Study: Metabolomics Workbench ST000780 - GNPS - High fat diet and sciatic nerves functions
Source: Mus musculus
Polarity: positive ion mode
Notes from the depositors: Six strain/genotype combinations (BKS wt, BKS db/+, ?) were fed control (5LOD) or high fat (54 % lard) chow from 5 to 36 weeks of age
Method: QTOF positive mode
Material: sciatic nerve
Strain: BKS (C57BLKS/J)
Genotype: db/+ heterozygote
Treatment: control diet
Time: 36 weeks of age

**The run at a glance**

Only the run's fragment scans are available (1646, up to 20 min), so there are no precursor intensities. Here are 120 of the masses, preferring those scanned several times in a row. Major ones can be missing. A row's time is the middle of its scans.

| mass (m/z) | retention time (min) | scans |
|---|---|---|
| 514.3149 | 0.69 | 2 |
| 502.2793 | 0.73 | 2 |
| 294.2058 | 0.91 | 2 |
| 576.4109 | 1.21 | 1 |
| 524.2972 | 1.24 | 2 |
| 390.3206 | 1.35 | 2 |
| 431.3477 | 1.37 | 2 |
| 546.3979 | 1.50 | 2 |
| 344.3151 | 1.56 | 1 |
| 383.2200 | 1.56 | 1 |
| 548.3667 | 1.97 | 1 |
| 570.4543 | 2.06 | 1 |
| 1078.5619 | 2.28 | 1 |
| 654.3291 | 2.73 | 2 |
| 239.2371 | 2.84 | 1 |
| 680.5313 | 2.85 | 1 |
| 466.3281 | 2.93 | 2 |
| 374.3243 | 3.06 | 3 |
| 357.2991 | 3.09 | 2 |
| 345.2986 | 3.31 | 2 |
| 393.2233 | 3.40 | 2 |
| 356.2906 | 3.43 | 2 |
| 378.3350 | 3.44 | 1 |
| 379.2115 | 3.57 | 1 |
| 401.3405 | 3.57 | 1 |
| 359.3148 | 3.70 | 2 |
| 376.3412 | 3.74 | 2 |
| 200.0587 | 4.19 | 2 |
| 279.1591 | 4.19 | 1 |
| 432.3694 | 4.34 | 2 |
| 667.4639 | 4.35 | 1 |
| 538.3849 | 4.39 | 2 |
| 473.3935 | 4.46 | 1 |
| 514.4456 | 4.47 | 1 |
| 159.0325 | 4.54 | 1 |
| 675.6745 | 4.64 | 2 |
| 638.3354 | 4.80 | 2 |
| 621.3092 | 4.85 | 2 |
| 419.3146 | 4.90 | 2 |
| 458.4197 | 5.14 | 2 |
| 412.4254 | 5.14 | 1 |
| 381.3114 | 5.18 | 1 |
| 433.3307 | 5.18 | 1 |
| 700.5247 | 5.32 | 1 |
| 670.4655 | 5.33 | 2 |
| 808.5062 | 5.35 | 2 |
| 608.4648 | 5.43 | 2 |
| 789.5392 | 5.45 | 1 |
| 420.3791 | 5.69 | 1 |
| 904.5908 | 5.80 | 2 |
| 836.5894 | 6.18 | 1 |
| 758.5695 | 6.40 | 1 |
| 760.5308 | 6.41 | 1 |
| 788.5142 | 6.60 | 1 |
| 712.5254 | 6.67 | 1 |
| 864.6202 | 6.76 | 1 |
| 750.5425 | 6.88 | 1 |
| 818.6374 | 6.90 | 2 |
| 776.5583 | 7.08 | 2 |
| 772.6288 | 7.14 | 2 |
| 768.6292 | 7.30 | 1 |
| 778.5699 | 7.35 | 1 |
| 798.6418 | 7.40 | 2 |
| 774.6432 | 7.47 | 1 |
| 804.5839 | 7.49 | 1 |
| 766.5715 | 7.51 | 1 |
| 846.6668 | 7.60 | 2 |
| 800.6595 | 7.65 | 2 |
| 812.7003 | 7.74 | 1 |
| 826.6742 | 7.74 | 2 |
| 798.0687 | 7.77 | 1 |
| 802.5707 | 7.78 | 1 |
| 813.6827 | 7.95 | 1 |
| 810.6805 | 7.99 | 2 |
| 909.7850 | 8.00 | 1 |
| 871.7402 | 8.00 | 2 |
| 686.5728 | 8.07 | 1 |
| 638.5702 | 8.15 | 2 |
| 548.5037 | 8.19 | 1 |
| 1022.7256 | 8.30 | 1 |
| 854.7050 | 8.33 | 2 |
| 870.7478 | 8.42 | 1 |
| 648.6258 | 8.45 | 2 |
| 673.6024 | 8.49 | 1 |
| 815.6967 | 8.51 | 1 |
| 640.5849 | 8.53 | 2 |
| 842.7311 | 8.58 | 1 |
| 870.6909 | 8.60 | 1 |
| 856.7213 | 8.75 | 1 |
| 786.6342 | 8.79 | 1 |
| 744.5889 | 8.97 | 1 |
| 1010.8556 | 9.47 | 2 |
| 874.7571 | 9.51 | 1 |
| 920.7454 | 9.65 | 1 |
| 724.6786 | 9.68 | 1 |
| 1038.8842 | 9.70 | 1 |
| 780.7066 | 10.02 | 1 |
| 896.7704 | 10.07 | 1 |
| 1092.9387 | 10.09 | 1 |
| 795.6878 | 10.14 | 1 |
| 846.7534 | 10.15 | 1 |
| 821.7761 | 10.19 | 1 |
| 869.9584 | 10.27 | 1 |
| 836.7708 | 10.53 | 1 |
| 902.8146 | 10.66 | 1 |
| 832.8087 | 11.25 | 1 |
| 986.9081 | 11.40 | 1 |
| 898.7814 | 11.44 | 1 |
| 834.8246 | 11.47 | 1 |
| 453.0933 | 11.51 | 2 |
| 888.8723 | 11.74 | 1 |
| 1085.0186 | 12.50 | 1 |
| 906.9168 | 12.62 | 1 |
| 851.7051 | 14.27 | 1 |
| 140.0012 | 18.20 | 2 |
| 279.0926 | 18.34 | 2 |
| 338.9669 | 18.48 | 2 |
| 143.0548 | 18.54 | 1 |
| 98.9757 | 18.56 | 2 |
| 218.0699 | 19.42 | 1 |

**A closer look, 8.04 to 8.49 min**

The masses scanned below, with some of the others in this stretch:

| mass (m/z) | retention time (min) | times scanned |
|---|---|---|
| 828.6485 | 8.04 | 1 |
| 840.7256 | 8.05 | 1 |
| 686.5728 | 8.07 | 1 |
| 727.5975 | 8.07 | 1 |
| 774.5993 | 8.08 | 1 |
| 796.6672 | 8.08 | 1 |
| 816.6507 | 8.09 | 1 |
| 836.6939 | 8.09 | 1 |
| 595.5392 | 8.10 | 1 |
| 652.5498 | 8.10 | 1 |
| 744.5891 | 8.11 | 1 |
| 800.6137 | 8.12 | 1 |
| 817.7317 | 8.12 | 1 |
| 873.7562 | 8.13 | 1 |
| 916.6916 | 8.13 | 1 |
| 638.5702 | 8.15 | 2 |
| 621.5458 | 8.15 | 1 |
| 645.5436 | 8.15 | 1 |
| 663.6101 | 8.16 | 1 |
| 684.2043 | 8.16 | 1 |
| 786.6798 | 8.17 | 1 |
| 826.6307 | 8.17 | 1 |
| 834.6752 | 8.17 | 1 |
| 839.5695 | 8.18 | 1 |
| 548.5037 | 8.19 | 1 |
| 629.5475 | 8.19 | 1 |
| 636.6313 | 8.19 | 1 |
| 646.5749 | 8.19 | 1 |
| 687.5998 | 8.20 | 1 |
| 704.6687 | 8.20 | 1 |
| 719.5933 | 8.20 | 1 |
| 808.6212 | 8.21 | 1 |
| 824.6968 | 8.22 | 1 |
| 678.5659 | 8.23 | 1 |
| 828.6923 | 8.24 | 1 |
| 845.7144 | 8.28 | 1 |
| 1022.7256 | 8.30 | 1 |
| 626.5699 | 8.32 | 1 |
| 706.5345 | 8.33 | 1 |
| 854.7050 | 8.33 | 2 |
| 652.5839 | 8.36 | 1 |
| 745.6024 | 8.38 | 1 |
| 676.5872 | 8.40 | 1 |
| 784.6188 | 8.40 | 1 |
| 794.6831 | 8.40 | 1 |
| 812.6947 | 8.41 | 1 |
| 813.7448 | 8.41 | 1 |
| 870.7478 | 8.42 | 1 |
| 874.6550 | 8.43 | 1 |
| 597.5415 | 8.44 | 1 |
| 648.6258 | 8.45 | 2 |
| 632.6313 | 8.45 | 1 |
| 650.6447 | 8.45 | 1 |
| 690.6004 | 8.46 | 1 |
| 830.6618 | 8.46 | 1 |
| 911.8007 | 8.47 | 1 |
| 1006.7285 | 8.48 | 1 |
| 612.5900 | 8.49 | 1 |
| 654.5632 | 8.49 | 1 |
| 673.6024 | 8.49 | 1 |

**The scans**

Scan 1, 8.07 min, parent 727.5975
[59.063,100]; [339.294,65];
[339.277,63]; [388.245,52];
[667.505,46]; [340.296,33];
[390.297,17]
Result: The ion is C45H79N2O5+. Another ion of the same compound would help confirm this.

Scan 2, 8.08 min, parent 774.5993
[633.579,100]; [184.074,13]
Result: The ion is C43H85NO8P+. This scan alone may not settle the call.

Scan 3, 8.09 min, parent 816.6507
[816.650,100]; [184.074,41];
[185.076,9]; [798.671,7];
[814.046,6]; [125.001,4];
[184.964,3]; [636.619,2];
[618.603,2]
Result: Ion formula probably C46H91NO8P+. This scan alone may not settle the call. Estimated probability 0.55.
Fragment ions:
125.001 C2H6O4P+
184.074 C5H15NO4P+
816.650 C46H91NO8P+ (precursor)

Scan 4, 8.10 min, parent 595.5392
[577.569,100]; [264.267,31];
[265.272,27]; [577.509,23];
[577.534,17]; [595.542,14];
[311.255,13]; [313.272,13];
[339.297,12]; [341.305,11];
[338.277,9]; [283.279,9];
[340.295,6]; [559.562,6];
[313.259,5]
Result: Ion formula probably C36H71N2O4+. Much of the strong signal is not assigned to this ion.

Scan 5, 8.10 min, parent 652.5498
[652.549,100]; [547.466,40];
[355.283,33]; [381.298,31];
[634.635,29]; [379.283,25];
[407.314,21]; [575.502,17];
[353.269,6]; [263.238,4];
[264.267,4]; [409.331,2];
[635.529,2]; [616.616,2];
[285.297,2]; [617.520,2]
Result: [M+NH4]+ of TG 36:2, C39H70O6 (rule-based lipid annotation).
Fragment ions:
263.238 C18H31O+
353.269 C21H37O4+
355.283 C21H39O4+
381.298 C23H41O4+
407.314 C25H43O4+
409.331 C25H45O4+
575.502 C37H67O4+
635.529 C39H71O6+
652.549 C39H74NO6+ (precursor)

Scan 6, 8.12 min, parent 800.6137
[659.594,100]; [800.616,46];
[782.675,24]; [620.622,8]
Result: Fragments are those of a phosphatidylethanolamine. Mass fits PE 40:2, C45H86NO8P, as [M+H]+.

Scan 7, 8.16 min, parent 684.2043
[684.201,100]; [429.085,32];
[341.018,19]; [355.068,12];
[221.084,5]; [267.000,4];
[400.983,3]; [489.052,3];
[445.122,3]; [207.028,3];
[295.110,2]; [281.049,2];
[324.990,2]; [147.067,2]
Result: Likely siloxane background ion. Estimated probability 0.95.

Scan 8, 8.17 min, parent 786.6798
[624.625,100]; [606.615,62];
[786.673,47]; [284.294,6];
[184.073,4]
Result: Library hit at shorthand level: HexCer 40:0;O2 | C46H91NO8 | [M+H]+.
Fragment ions:
284.294 C18H38NO+
624.625 C44H80O+•

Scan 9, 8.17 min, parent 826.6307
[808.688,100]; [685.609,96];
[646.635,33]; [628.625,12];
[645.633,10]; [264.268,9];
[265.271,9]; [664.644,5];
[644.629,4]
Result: Fragments are those of a phosphatidylethanolamine. Mass fits PE 42:3, C47H88NO8P, as [M+H]+.
Fragment ions:
264.268 C18H34N+
628.625 C39H82NO4+
664.644 C46H82NO+

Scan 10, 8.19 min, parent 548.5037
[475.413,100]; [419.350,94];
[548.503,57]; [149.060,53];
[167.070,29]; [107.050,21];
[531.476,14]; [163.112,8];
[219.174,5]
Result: [M+NH4]+ of C35H62O3; probably Irganox 1076, CCCCCCCCCCCCCCCCCCOC(=O)CCc1cc(C(C)(C)C)c(O)c(C(C)(C)C)c1 or a near isomer. Estimated probability 0.77. Likely class: Fatty Acyls.
Fragment ions:
107.050 C7H7O+
149.060 C9H9O2+
163.112 C11H15O+
167.070 C9H11O3+
219.174 C15H23O+
419.350 C27H47O3+
475.413 C31H55O3+
531.476 C35H63O3+
548.503 C35H66NO3+ (precursor)

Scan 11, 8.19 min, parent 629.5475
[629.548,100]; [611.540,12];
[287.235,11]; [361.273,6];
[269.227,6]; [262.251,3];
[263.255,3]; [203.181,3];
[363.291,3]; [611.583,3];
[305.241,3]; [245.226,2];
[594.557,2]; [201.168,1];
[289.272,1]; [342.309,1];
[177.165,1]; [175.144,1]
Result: The ion is C41H73O4+. Estimated probability 0.92.
Fragment ions:
177.165 C13H21+
203.181 C15H23+
245.226 C18H29+
269.227 C20H29+
361.273 C23H37O3+
363.291 C23H39O3+
611.540 C41H71O3+
629.548 C41H73O4+ (precursor)

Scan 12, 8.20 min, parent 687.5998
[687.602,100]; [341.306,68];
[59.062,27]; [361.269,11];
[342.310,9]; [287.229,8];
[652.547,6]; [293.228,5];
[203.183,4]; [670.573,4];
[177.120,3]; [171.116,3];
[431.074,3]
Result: Ion formula probably C43H79N2O4+. Another ion of the same compound would help confirm this. Estimated probability 0.90.
Fragment ions:
293.228 C22H29+
341.306 C21H41O3+
687.602 C43H79N2O4+ (precursor)

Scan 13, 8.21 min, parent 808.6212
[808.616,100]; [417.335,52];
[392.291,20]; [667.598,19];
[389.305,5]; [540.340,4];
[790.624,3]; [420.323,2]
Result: C47H86NO7P, [M+H]+: PE O-42:5 or an isomer (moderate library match).
Fragment ions:
392.291 C20H43NO4P+
417.335 C27H45O3+
808.616 C47H87NO7P+ (precursor)

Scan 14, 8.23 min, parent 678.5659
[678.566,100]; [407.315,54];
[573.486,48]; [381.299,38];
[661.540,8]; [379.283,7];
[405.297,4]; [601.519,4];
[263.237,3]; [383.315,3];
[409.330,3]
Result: C41H76NO6+; most likely C41H72O6 as [M+NH4]+. No structure assigned. Estimated probability 0.99. Likely class: Glycerolipids.
Fragment ions:
263.237 C18H31O+
379.283 C23H39O4+
381.299 C23H41O4+
383.315 C23H43O4+
407.315 C25H43O4+
409.330 C25H45O4+
573.486 C37H65O4+
601.519 C39H69O4+
661.540 C41H73O6+
678.566 C41H76NO6+ (precursor)

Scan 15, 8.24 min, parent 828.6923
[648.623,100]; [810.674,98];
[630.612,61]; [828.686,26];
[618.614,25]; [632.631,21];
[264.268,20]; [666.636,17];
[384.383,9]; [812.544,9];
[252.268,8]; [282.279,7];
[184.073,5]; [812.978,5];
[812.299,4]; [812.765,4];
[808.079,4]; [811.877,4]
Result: C48H94NO9+; most likely C48H93NO9 as [M+H]+. No structure assigned. Estimated probability 0.99. Likely class: Sphingolipids.
Fragment ions:
252.268 C17H34N+
264.268 C18H34N+
282.279 C18H36NO+
384.383 C24H50NO2+
618.614 C45H78+•
630.612 C46H78+•
632.631 C42H82NO2+
648.623 C46H80O+•
666.636 C46H82O2+•
828.686 C48H94NO9+ (precursor)

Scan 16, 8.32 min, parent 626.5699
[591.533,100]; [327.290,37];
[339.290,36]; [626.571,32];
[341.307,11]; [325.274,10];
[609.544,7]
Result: [M+NH4]+ of DG 17:0_18:1, C38H72O5 (rule-based lipid annotation). Double-bond positions are not determined.
Fragment ions:
325.274 C20H37O3+
327.290 C20H39O3+
339.290 C21H39O3+
341.307 C21H41O3+
591.533 C38H71O4+
609.544 C38H73O5+
626.571 C38H76NO5+ (precursor)

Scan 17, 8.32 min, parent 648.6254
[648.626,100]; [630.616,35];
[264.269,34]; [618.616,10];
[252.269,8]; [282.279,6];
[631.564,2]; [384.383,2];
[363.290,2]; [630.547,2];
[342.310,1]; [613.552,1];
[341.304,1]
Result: [M+H]+ of Cer 18:1;O2/24:1, C42H81NO3 (rule-based lipid annotation).
Fragment ions:
252.269 C17H34N+
264.269 C18H34N+
282.279 C18H36NO+
341.304 C21H41O3+
384.383 C24H50NO2+
618.616 C41H80NO2+
630.616 C42H80NO2+
648.626 C42H82NO3+ (precursor)

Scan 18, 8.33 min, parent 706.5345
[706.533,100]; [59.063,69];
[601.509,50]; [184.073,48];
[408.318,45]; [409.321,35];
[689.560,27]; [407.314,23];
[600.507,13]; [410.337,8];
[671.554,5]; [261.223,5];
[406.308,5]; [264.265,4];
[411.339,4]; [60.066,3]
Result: PC 30:0, C38H76NO8P, [M+H]+; phosphatidylcholine by its class-specific fragments.
Fragment ions:
184.073 C5H15NO4P+
261.223 C18H29O+
406.308 C21H45NO4P+
409.321 C24H43NO4+•
706.533 C38H77NO8P+ (precursor)

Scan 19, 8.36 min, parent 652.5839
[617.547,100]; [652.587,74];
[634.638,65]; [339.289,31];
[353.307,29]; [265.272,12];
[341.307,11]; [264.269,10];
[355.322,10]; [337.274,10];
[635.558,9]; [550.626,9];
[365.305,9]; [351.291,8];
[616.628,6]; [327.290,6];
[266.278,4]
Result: Lipid: DG 37:2 (C40H74O5, [M+NH4]+). Only the total of carbons and double bonds is known.
Fragment ions:
264.269 C18H34N+
327.290 C20H39O3+
337.274 C21H37O3+
339.289 C21H39O3+
341.307 C21H41O3+
351.291 C22H39O3+
353.307 C22H41O3+
355.322 C22H43O3+
365.305 C23H41O3+
652.587 C40H78NO5+ (precursor)

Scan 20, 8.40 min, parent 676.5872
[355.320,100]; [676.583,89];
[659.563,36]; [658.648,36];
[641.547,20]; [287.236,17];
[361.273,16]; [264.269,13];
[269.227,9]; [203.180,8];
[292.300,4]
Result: Lipid: DG 19:0_20:4 (C42H74O5, [M+NH4]+).
Fragment ions:
203.180 C15H23+
264.269 C18H34N+
269.227 C20H29+
287.236 C20H31O+
292.300 C20H38N+
355.320 C22H43O3+
361.273 C23H37O3+
641.547 C42H73O4+
659.563 C42H75O5+
676.583 C42H78NO5+ (precursor)

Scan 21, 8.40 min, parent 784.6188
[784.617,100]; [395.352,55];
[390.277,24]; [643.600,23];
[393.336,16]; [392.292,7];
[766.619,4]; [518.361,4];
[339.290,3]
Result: C45H87NO7P+; most likely C45H86NO7P as [M+H]+. No structure assigned. Estimated probability 0.99. Likely class: Glycerophospholipids.
Fragment ions:
339.290 C21H39O3+
390.277 C20H41NO4P+
392.292 C20H43NO4P+
393.336 C25H45O3+
395.352 C25H47O3+
518.361 C27H53NO6P+
643.600 C43H79O3+
784.617 C45H87NO7P+ (precursor)

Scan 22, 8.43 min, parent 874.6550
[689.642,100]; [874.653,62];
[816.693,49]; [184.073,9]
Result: phosphatidylserine; PS 42:1; C48H92NO10P; [M+H]+. Sum composition; the individual chains are not resolved.
Fragment ions:
689.642 C45H85O4+
874.653 C48H93NO10P+ (precursor)

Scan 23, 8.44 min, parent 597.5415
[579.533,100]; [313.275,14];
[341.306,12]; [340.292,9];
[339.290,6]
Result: C37H73O5+; most likely C37H72O5 as [M+H]+. No structure assigned. Estimated probability 0.99. Likely class: Glycerolipids.
Fragment ions:
313.275 C19H37O3+
339.290 C21H39O3+
341.306 C21H41O3+
579.533 C37H71O4+

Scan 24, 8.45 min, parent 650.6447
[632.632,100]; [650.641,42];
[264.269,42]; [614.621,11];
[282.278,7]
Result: ceramide; Cer 18:1;O2/24:0; C42H83NO3; [M+H]+.
Fragment ions:
264.269 C18H34N+
282.278 C18H36NO+
632.632 C42H82NO2+
650.641 C42H84NO3+ (precursor)

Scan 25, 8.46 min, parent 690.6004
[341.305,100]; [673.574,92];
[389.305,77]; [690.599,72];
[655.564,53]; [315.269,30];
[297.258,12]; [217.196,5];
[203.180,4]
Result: DG 18:0_22:4, C43H76O5, [M+NH4]+; diacylglycerol by its class-specific fragments.
Fragment ions:
203.180 C15H23+
217.196 C16H25+
297.258 C22H33+
315.269 C22H35O+
341.305 C21H41O3+
389.305 C25H41O3+
655.564 C43H75O4+
673.574 C43H77O5+
690.599 C43H80NO5+ (precursor)

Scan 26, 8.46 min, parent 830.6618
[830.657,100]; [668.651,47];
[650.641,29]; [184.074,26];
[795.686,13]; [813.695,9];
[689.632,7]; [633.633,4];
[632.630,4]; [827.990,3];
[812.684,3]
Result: PC 39:1, C47H92NO8P, [M+H]+; phosphatidylcholine by its class-specific fragments.
Fragment ions:
184.074 C5H15NO4P+
633.633 C46H81+
830.657 C47H93NO8P+ (precursor)

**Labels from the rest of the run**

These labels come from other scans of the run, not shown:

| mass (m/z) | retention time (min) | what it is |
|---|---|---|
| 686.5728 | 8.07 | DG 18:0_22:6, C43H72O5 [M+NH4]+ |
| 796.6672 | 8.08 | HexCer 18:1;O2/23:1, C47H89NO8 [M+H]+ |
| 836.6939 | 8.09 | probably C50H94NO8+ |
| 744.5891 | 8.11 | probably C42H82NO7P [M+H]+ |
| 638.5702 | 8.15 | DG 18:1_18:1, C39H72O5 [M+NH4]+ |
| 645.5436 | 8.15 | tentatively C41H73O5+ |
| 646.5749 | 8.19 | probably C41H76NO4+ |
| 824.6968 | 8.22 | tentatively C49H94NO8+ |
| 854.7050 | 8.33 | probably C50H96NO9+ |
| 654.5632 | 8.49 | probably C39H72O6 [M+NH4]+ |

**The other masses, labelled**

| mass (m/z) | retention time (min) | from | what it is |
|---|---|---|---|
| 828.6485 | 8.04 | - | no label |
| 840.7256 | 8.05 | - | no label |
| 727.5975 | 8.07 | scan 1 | probably C45H79N2O5+ |
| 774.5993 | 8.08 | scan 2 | probably C43H85NO8P+ |
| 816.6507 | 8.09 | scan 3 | tentatively C46H91NO8P+ |
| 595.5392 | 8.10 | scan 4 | tentatively C36H71N2O4+ (the spectrum may be mixed) |
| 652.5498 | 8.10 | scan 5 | TG 36:2, C39H70O6 [M+NH4]+ |
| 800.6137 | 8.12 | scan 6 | PE 40:2, C45H86NO8P [M+H]+ |
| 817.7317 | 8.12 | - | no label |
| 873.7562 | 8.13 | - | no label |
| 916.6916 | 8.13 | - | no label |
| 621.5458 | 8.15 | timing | probably [M+H]+ of the molecule that gives 638.5702 (DG 18:1_18:1) |
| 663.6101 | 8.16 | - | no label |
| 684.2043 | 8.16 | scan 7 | probably a siloxane background ion |
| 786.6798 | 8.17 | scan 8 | putatively HexCer 40:0;O2, C46H91NO8 [M+H]+ |
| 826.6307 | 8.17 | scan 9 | PE 42:3, C47H88NO8P [M+H]+ |
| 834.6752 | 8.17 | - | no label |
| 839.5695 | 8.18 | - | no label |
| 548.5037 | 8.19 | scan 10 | likely Irganox 1076 or an isomer, C35H62O3 [M+NH4]+, usually a lab contaminant |
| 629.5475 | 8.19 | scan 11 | C41H73O4+ |
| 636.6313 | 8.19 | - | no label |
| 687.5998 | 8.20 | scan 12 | tentatively C43H79N2O4+ |
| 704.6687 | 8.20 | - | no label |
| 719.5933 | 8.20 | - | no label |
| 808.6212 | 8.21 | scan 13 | tentatively PE O-42:5 or an isomer, C47H86NO7P [M+H]+ |
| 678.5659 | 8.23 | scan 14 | probably C41H72O6 [M+NH4]+ |
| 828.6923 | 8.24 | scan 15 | probably C48H93NO9 [M+H]+ |
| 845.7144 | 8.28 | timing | probably [M+NH4]+ of the molecule that gives 828.6923 (C48H93NO9) |
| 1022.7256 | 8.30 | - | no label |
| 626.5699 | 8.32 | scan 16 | DG 17:0_18:1, C38H72O5 [M+NH4]+ |
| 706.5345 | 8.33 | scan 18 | PC 30:0, C38H76NO8P [M+H]+ |
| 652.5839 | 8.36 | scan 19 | DG 37:2, C40H74O5 [M+NH4]+ |
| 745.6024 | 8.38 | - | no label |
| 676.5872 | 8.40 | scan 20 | DG 19:0_20:4, C42H74O5 [M+NH4]+ |
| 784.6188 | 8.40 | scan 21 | probably C45H86NO7P [M+H]+ |
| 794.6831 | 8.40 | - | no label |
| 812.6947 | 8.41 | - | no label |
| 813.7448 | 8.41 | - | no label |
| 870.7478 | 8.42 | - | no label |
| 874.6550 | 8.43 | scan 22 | PS 42:1, C48H92NO10P [M+H]+ |
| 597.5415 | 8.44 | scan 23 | probably C37H72O5 [M+H]+ |
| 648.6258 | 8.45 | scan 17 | Cer 18:1;O2/24:1, C42H81NO3 [M+H]+ |
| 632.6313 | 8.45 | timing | probably [M+H-H2O]+ of the molecule that gives 650.6447 (Cer 18:1;O2/24:0) |
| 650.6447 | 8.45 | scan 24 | Cer 18:1;O2/24:0, C42H83NO3 [M+H]+ |
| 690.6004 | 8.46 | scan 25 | DG 18:0_22:4, C43H76O5 [M+NH4]+ |
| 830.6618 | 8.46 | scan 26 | PC 39:1, C47H92NO8P [M+H]+ |
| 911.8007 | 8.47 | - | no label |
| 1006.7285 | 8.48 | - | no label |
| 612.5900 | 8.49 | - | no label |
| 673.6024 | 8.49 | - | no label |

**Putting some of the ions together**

- At 8.15 min, 2 masses probably come from one molecule, DG 18:1_18:1 (C39H72O5): 638.5702 [M+NH4]+ and 621.5458 [M+H]+.
- At 8.24 min, 2 masses probably come from one molecule, C48H93NO9: 828.6923 [M+H]+ and 845.7144 [M+NH4]+.
- At 8.45 min, 2 masses probably come from one molecule, Cer 18:1;O2/24:0 (C42H83NO3): 650.6447 [M+H]+ and 632.6313 [M+H-H2O]+.